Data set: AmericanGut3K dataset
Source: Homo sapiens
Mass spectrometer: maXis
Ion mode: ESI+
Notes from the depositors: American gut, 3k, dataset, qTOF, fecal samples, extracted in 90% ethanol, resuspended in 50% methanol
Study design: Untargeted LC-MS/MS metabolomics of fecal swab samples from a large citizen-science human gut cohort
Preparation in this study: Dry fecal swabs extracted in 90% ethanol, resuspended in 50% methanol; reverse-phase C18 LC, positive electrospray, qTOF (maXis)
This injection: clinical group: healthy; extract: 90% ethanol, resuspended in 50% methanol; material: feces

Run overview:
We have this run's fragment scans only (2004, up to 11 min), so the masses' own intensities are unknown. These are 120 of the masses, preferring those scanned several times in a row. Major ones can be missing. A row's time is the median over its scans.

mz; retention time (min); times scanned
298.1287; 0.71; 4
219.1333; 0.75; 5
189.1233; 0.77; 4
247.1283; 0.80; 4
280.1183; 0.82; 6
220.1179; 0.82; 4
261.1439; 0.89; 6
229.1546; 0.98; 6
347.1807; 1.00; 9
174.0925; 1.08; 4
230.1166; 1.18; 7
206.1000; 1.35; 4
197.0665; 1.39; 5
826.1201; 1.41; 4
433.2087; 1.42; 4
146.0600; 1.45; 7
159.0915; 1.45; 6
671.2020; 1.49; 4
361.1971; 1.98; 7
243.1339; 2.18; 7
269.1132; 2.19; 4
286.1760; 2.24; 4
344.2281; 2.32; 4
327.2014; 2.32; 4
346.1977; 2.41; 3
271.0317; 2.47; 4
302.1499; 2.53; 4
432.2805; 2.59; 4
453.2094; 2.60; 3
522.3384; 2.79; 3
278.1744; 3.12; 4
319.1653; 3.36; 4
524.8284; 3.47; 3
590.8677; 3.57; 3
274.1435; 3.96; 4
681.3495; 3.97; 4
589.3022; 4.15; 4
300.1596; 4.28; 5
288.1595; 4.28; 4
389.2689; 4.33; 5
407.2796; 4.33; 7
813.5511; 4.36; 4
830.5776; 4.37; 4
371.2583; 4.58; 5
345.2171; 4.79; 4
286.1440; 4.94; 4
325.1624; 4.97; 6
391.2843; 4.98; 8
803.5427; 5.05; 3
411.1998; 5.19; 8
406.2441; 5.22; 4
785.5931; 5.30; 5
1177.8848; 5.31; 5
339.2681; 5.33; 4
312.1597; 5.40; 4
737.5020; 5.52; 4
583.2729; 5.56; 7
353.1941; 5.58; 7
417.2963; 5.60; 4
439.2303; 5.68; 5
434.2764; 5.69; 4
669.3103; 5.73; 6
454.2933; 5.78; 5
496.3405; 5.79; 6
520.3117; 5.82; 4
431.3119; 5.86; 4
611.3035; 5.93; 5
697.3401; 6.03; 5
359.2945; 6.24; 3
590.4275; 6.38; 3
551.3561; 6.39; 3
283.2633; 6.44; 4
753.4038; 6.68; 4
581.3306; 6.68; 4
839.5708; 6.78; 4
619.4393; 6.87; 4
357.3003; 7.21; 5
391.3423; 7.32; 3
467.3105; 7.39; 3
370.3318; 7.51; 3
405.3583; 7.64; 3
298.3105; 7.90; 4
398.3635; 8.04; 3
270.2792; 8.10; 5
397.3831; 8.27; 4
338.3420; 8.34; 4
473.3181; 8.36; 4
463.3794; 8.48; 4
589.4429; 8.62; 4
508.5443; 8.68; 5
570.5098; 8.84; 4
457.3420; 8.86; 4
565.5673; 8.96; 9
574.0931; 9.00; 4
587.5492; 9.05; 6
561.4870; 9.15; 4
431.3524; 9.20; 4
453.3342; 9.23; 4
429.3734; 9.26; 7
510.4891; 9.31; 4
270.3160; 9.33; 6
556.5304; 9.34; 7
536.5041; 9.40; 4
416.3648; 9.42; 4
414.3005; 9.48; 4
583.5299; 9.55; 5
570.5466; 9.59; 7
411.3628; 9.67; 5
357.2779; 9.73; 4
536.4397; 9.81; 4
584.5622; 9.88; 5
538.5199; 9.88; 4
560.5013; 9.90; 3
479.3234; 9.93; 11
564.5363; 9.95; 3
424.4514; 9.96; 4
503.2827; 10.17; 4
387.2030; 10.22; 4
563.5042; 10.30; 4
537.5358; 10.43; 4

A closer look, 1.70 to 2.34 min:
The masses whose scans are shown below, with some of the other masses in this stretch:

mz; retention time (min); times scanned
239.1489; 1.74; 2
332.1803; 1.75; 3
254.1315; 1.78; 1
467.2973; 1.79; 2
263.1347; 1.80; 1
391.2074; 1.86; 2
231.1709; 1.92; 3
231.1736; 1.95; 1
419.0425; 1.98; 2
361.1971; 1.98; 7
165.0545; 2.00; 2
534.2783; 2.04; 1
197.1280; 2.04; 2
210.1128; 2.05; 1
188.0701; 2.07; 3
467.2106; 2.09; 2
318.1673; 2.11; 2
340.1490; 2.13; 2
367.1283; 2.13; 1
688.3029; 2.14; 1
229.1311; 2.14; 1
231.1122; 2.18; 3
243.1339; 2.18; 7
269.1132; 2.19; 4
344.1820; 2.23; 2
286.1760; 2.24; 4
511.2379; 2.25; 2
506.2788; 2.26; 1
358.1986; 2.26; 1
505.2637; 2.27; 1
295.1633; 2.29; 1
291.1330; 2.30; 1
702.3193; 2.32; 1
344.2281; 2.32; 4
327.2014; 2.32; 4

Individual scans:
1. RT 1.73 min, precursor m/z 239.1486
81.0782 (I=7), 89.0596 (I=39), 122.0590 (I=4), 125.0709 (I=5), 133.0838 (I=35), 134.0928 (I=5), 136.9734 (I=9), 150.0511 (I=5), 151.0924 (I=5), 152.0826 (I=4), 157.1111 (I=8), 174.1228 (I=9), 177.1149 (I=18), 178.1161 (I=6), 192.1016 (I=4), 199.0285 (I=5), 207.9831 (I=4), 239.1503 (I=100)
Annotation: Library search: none. No formula scored well. Low-mass fragments fit 174.1228 C7H16N3O2+, 125.0709 C6H9N2O+, 89.0596 C4H9O2+.

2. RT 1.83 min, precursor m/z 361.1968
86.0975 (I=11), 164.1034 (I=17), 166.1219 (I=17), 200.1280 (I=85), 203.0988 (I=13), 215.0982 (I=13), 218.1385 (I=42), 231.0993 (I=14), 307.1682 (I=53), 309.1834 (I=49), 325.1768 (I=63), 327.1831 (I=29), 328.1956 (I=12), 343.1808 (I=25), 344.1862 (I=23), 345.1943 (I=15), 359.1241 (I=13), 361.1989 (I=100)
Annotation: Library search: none. No formula scored well. Low-mass fragments fit 166.1219 C10H16NO+.

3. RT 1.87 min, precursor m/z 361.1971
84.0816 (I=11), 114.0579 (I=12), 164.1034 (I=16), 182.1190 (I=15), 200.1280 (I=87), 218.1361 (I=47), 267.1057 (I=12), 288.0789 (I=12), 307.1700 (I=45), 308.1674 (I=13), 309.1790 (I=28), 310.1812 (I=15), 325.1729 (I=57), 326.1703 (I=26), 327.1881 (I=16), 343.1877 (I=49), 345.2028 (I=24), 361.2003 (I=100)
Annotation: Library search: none. No formula scored well.

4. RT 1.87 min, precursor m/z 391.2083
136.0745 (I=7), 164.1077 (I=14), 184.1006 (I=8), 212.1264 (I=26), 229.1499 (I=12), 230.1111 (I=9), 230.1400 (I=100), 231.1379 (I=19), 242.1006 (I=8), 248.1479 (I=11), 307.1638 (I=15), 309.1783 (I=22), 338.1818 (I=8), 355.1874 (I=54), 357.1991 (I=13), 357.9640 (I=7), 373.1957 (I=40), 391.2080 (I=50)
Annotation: Assigned product ions: 373.1957 C17H29N2O7+, 307.1638 C16H23N2O4+, 248.1479 C11H22NO5+, 231.1379 C15H19O2+. Ion C17H31N2O8+, likely [M+H]+ of C17H30N2O8; structure open. Estimated probability 0.88.
Candidates for C17H30N2O8 [M+H]+, with the chance of each:
- CC(C)CC(NCC(=O)C(O)C(O)C(O)CO)C(=O)N1CCCC1C(=O)O (in silico), p=17%
- CCC(C)C(NCC(=O)C(O)C(O)C(O)CO)C(=O)N1CCCC1C(=O)O (in silico), p=3%
- something else, p=80%

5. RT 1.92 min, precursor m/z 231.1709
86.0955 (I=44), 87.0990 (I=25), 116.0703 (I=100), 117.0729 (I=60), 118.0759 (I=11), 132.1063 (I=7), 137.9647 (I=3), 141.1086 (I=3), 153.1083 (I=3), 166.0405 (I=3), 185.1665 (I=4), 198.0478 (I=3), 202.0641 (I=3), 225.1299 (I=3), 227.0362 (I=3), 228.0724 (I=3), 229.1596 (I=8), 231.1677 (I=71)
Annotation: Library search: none. No formula scored well. Low-mass fragments fit 116.0703 C5H10NO2+, 86.0955 C5H12N+.

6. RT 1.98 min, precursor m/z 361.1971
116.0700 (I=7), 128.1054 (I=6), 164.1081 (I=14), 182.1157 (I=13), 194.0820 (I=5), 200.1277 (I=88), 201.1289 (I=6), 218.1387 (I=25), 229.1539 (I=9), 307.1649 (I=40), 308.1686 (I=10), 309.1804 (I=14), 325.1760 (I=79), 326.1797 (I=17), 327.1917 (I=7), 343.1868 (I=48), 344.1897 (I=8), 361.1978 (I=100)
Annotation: Fragment formulas: 325.1760 C16H25N2O5+, 200.1277 C10H18NO3+. Ion C16H29N2O7+, likely [M+H]+ of C16H28N2O7; structure open. Estimated probability 0.74.

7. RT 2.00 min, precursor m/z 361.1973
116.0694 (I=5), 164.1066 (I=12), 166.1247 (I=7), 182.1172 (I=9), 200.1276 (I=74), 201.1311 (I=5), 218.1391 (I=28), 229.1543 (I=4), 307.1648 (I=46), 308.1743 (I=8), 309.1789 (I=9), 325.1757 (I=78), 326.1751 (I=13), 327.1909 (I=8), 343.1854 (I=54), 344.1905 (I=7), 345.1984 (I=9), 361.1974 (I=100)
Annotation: Assigned product ions: 343.1854 C16H27N2O6+, 325.1757 C16H25N2O5+, 200.1276 C10H18NO3+. Ion C16H29N2O7+, likely [M+H]+ of C16H28N2O7; structure open. Estimated probability 0.75.

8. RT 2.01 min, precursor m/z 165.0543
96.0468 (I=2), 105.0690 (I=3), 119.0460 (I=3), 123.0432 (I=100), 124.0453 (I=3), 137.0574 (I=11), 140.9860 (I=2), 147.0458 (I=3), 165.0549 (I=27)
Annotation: Ion formula probably C9H9O3+. This scan alone may not settle the call. Estimated probability 0.85.

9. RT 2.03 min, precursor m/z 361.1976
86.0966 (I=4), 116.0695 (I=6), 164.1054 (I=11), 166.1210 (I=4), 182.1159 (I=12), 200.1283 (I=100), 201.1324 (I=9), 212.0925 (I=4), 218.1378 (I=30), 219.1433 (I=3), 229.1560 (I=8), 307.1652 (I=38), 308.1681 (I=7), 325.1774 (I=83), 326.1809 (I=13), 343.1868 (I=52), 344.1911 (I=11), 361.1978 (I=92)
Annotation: Assigned ions: 307.1652 C16H23N2O4+, 200.1283 C10H18NO3+. Ion C16H29N2O7+, likely [M+H]+ of C16H28N2O7; structure open.

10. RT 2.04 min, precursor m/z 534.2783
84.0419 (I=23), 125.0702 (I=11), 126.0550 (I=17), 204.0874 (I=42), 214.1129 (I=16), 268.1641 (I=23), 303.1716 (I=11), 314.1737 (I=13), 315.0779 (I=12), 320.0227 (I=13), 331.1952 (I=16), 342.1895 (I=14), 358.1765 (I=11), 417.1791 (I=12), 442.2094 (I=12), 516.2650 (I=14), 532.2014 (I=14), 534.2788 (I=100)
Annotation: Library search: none. No formula scored well. Precursor loses H2O to 516.2650. Low-mass fragments fit 126.0550 C6H8NO2+.

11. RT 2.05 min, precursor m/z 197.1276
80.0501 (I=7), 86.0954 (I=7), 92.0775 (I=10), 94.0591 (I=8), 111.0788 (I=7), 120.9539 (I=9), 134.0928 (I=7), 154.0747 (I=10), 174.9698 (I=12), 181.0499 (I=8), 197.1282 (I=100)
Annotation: Ion formula probably C10H17N2O2+. This scan alone may not settle the call.

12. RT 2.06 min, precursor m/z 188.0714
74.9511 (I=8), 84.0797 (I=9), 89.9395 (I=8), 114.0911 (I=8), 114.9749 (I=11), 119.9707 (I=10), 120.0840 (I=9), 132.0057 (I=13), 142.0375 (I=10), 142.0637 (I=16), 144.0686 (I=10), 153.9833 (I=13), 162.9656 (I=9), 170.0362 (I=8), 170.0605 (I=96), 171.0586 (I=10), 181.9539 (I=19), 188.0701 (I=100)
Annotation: Ion formula probably C11H10NO2+. This scan alone may not settle the call.

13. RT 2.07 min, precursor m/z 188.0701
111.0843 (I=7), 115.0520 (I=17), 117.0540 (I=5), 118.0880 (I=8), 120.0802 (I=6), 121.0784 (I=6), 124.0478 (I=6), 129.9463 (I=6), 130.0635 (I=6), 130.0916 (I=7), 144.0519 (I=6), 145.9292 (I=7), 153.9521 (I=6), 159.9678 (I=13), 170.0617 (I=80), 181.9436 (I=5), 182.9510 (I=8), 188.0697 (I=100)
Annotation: Ion formula probably C11H10NO2+.

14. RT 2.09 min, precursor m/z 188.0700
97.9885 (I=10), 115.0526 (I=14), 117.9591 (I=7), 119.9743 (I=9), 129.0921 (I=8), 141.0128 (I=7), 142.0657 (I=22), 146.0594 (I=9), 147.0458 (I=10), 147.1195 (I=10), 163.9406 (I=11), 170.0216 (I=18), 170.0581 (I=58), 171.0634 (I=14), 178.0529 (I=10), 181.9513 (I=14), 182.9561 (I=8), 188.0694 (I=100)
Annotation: Composition C11H10NO2+; not identified further. This scan alone may not settle the call.

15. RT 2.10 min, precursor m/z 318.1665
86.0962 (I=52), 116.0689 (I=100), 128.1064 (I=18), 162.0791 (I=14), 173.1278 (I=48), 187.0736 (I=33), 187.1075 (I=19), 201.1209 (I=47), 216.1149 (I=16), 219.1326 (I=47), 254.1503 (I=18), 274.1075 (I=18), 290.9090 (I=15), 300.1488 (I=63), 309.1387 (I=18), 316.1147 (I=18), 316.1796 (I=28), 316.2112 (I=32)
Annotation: Ion formula probably C13H24N3O6+. This scan alone may not settle the call.

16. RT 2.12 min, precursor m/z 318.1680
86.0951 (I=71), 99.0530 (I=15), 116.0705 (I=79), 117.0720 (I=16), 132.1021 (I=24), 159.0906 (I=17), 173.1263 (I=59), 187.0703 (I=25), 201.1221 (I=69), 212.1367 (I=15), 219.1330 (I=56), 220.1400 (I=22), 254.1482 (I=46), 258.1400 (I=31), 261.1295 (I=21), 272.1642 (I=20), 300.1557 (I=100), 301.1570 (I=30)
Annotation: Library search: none. No formula scored well. Precursor loses H2O to 300.1557. Low-mass fragments fit 159.0906 C10H11N2+, 132.1021 C6H14NO2+, 116.0705 C5H10NO2+.

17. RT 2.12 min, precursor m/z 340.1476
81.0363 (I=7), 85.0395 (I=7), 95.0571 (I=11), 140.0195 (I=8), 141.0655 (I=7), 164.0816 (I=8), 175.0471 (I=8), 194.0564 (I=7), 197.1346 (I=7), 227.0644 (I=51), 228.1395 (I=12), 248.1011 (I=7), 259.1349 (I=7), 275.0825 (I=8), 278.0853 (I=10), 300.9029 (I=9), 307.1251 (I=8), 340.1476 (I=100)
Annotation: Ion formula probably C13H23N3NaO6+. Another ion of the same compound would help confirm this.

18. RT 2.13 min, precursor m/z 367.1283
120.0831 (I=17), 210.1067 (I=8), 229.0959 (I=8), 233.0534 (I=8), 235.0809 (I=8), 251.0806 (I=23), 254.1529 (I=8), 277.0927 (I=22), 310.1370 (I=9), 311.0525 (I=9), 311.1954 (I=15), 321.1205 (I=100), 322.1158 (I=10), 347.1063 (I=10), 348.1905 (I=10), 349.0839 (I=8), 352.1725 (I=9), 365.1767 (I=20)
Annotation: Fragments: 251.0806 C15H11N2O2+, 229.0959 C13H13N2O2+. Ion formula probably C20H19N2O5+.

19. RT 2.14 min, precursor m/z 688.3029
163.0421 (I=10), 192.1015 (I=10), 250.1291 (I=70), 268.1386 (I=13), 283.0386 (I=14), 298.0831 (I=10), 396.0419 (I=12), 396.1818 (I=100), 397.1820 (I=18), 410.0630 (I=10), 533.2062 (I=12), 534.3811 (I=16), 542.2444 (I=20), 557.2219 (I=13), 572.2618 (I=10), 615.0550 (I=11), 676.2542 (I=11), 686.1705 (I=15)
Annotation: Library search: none. No formula scored well. Precursor loses C6H10O4 to 542.2444.

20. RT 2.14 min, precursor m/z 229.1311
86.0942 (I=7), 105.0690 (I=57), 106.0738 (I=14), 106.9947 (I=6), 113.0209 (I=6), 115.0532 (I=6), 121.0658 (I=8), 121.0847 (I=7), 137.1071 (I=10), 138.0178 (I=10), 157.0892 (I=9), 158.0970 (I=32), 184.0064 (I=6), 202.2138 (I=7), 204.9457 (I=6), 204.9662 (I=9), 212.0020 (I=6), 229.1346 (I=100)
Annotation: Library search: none. No formula scored well. Low-mass fragments fit 137.1071 C8H13N2+, 115.0532 C9H7+, 105.0690 C8H9+.

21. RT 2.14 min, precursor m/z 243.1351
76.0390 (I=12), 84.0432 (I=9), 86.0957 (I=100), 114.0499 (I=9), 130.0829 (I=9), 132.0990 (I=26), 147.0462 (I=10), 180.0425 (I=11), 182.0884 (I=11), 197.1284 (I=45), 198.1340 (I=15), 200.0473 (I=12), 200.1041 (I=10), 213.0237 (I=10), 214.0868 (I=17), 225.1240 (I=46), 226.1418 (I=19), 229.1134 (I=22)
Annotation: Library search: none. No formula scored well. Precursor loses H2O to 225.1240, CH2O2 to 197.1284. Low-mass fragments fit 86.0957 C5H12N+, 76.0390 C2H6NO2+.

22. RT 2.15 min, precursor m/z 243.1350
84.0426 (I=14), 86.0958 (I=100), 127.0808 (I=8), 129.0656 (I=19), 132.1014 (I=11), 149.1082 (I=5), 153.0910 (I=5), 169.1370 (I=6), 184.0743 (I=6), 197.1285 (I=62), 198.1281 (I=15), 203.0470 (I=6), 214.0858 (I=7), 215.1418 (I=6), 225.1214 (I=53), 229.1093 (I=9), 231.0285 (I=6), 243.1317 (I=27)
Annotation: Ion C11H19N2O4+, likely [M+H]+ of C11H18N2O4; structure open. This scan alone may not settle the call. Estimated probability 0.71.

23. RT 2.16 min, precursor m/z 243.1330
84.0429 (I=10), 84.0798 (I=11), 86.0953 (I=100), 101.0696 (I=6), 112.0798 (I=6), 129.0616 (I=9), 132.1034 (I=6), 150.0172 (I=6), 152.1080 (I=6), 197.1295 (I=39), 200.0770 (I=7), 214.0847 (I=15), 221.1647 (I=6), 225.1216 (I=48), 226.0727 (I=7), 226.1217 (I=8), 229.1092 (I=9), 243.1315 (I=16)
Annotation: Composition C11H19N2O4+; not identified further. This scan alone may not settle the call.

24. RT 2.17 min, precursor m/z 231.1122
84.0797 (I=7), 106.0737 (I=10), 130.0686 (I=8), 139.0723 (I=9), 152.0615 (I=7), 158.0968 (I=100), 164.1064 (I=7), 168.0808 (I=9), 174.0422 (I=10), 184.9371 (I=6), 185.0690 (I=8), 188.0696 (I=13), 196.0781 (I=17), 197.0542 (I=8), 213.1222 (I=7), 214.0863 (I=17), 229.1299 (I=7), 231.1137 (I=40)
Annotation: Fragment formulas: 214.0863 C13H12NO2+, 188.0696 C11H10NO2+, 158.0968 C11H12N+. Ion C13H15N2O2+, likely [M+H]+ of C13H14N2O2; structure open. Estimated probability 0.81.
Candidates for C13H14N2O2 [M+H]+, with the chance of each:
- Tetrahydroharman-3-carboxylic acid, CC1NC(C(=O)O)Cc2c1[nH]c1ccccc21, p=34%
- something else, p=66%

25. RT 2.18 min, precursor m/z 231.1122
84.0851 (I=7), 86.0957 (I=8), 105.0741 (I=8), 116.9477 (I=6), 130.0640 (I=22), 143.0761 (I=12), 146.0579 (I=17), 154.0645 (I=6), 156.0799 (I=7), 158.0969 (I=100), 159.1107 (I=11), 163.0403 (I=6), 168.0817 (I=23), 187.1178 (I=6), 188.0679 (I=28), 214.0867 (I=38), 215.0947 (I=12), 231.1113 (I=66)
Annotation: Composition C13H15N2O2+; not identified further. This scan alone may not settle the call.

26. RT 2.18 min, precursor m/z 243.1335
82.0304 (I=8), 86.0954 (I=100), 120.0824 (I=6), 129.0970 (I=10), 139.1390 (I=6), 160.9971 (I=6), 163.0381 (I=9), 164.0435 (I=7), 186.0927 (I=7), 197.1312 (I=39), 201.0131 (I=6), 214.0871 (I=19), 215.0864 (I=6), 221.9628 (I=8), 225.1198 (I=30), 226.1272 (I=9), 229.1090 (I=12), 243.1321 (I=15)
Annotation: Ion C11H19N2O4+, likely [M+H]+ of C11H18N2O4; structure open.

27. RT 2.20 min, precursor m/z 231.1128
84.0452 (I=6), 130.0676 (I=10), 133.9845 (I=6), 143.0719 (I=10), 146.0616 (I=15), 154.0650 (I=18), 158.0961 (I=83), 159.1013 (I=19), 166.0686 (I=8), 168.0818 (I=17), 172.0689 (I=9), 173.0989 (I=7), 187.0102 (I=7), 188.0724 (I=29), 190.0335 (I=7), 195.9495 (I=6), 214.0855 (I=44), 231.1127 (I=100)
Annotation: Likely Tetrahydroharman-3-carboxylic acid, CC1NC(C(=O)O)Cc2c1[nH]c1ccccc21 (C13H14N2O2, [M+H]+). This scan alone may not settle the call. Estimated probability 0.80.
Candidates for C13H14N2O2 [M+H]+, with the chance of each:
- Tetrahydroharman-3-carboxylic acid, CC1NC(C(=O)O)Cc2c1[nH]c1ccccc21, p=80%
- something else, p=20%

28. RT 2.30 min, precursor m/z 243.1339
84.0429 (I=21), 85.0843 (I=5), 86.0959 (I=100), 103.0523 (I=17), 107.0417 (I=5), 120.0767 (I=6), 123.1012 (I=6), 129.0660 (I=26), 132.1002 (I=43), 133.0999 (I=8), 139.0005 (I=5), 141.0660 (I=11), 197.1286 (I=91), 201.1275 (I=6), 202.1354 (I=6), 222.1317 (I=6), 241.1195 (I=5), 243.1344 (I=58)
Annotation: Ion C11H19N2O4+, likely [M+H]+ of C11H18N2O4; structure open. This scan alone may not settle the call. Estimated probability 0.74.

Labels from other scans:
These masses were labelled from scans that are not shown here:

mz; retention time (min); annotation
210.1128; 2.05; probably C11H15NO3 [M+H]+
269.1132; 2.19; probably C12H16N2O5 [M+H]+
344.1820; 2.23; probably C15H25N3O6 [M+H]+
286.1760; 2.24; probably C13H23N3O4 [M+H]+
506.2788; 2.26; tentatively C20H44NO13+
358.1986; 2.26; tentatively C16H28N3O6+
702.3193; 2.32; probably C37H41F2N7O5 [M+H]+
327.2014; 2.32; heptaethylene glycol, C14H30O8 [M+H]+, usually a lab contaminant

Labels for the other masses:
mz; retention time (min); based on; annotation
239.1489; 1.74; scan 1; not assigned
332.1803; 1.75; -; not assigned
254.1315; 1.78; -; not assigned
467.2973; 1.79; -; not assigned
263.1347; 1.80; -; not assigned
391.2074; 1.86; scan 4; probably C17H30N2O8 [M+H]+
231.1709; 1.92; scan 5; not assigned
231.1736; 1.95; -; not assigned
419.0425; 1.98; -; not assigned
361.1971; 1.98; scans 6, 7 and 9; probably C16H28N2O7 [M+H]+
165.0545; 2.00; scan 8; tentatively C9H9O3+
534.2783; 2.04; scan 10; not assigned
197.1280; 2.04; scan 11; tentatively C10H17N2O2+
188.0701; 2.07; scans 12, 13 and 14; tentatively C11H10NO2+
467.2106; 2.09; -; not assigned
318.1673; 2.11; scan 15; tentatively C13H24N3O6+
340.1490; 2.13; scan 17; tentatively C13H23N3NaO6+
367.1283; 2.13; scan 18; tentatively C20H19N2O5+
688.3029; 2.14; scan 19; not assigned
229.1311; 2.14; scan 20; not assigned
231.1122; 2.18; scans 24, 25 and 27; likely Tetrahydroharman-3-carboxylic acid, C13H14N2O2 [M+H]+
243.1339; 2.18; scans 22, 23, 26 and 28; probably C11H18N2O4 [M+H]+
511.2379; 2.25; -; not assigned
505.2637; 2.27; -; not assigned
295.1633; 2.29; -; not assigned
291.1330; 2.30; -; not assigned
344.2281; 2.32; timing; probably [M+NH4]+ of the molecule that gives 327.2014 (heptaethylene glycol), usually a lab contaminant

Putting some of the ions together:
- At 2.32 min, 2 masses probably come from one molecule, heptaethylene glycol (C14H30O8), usually a lab contaminant: 327.2014 [M+H]+ and 344.2281 [M+NH4]+.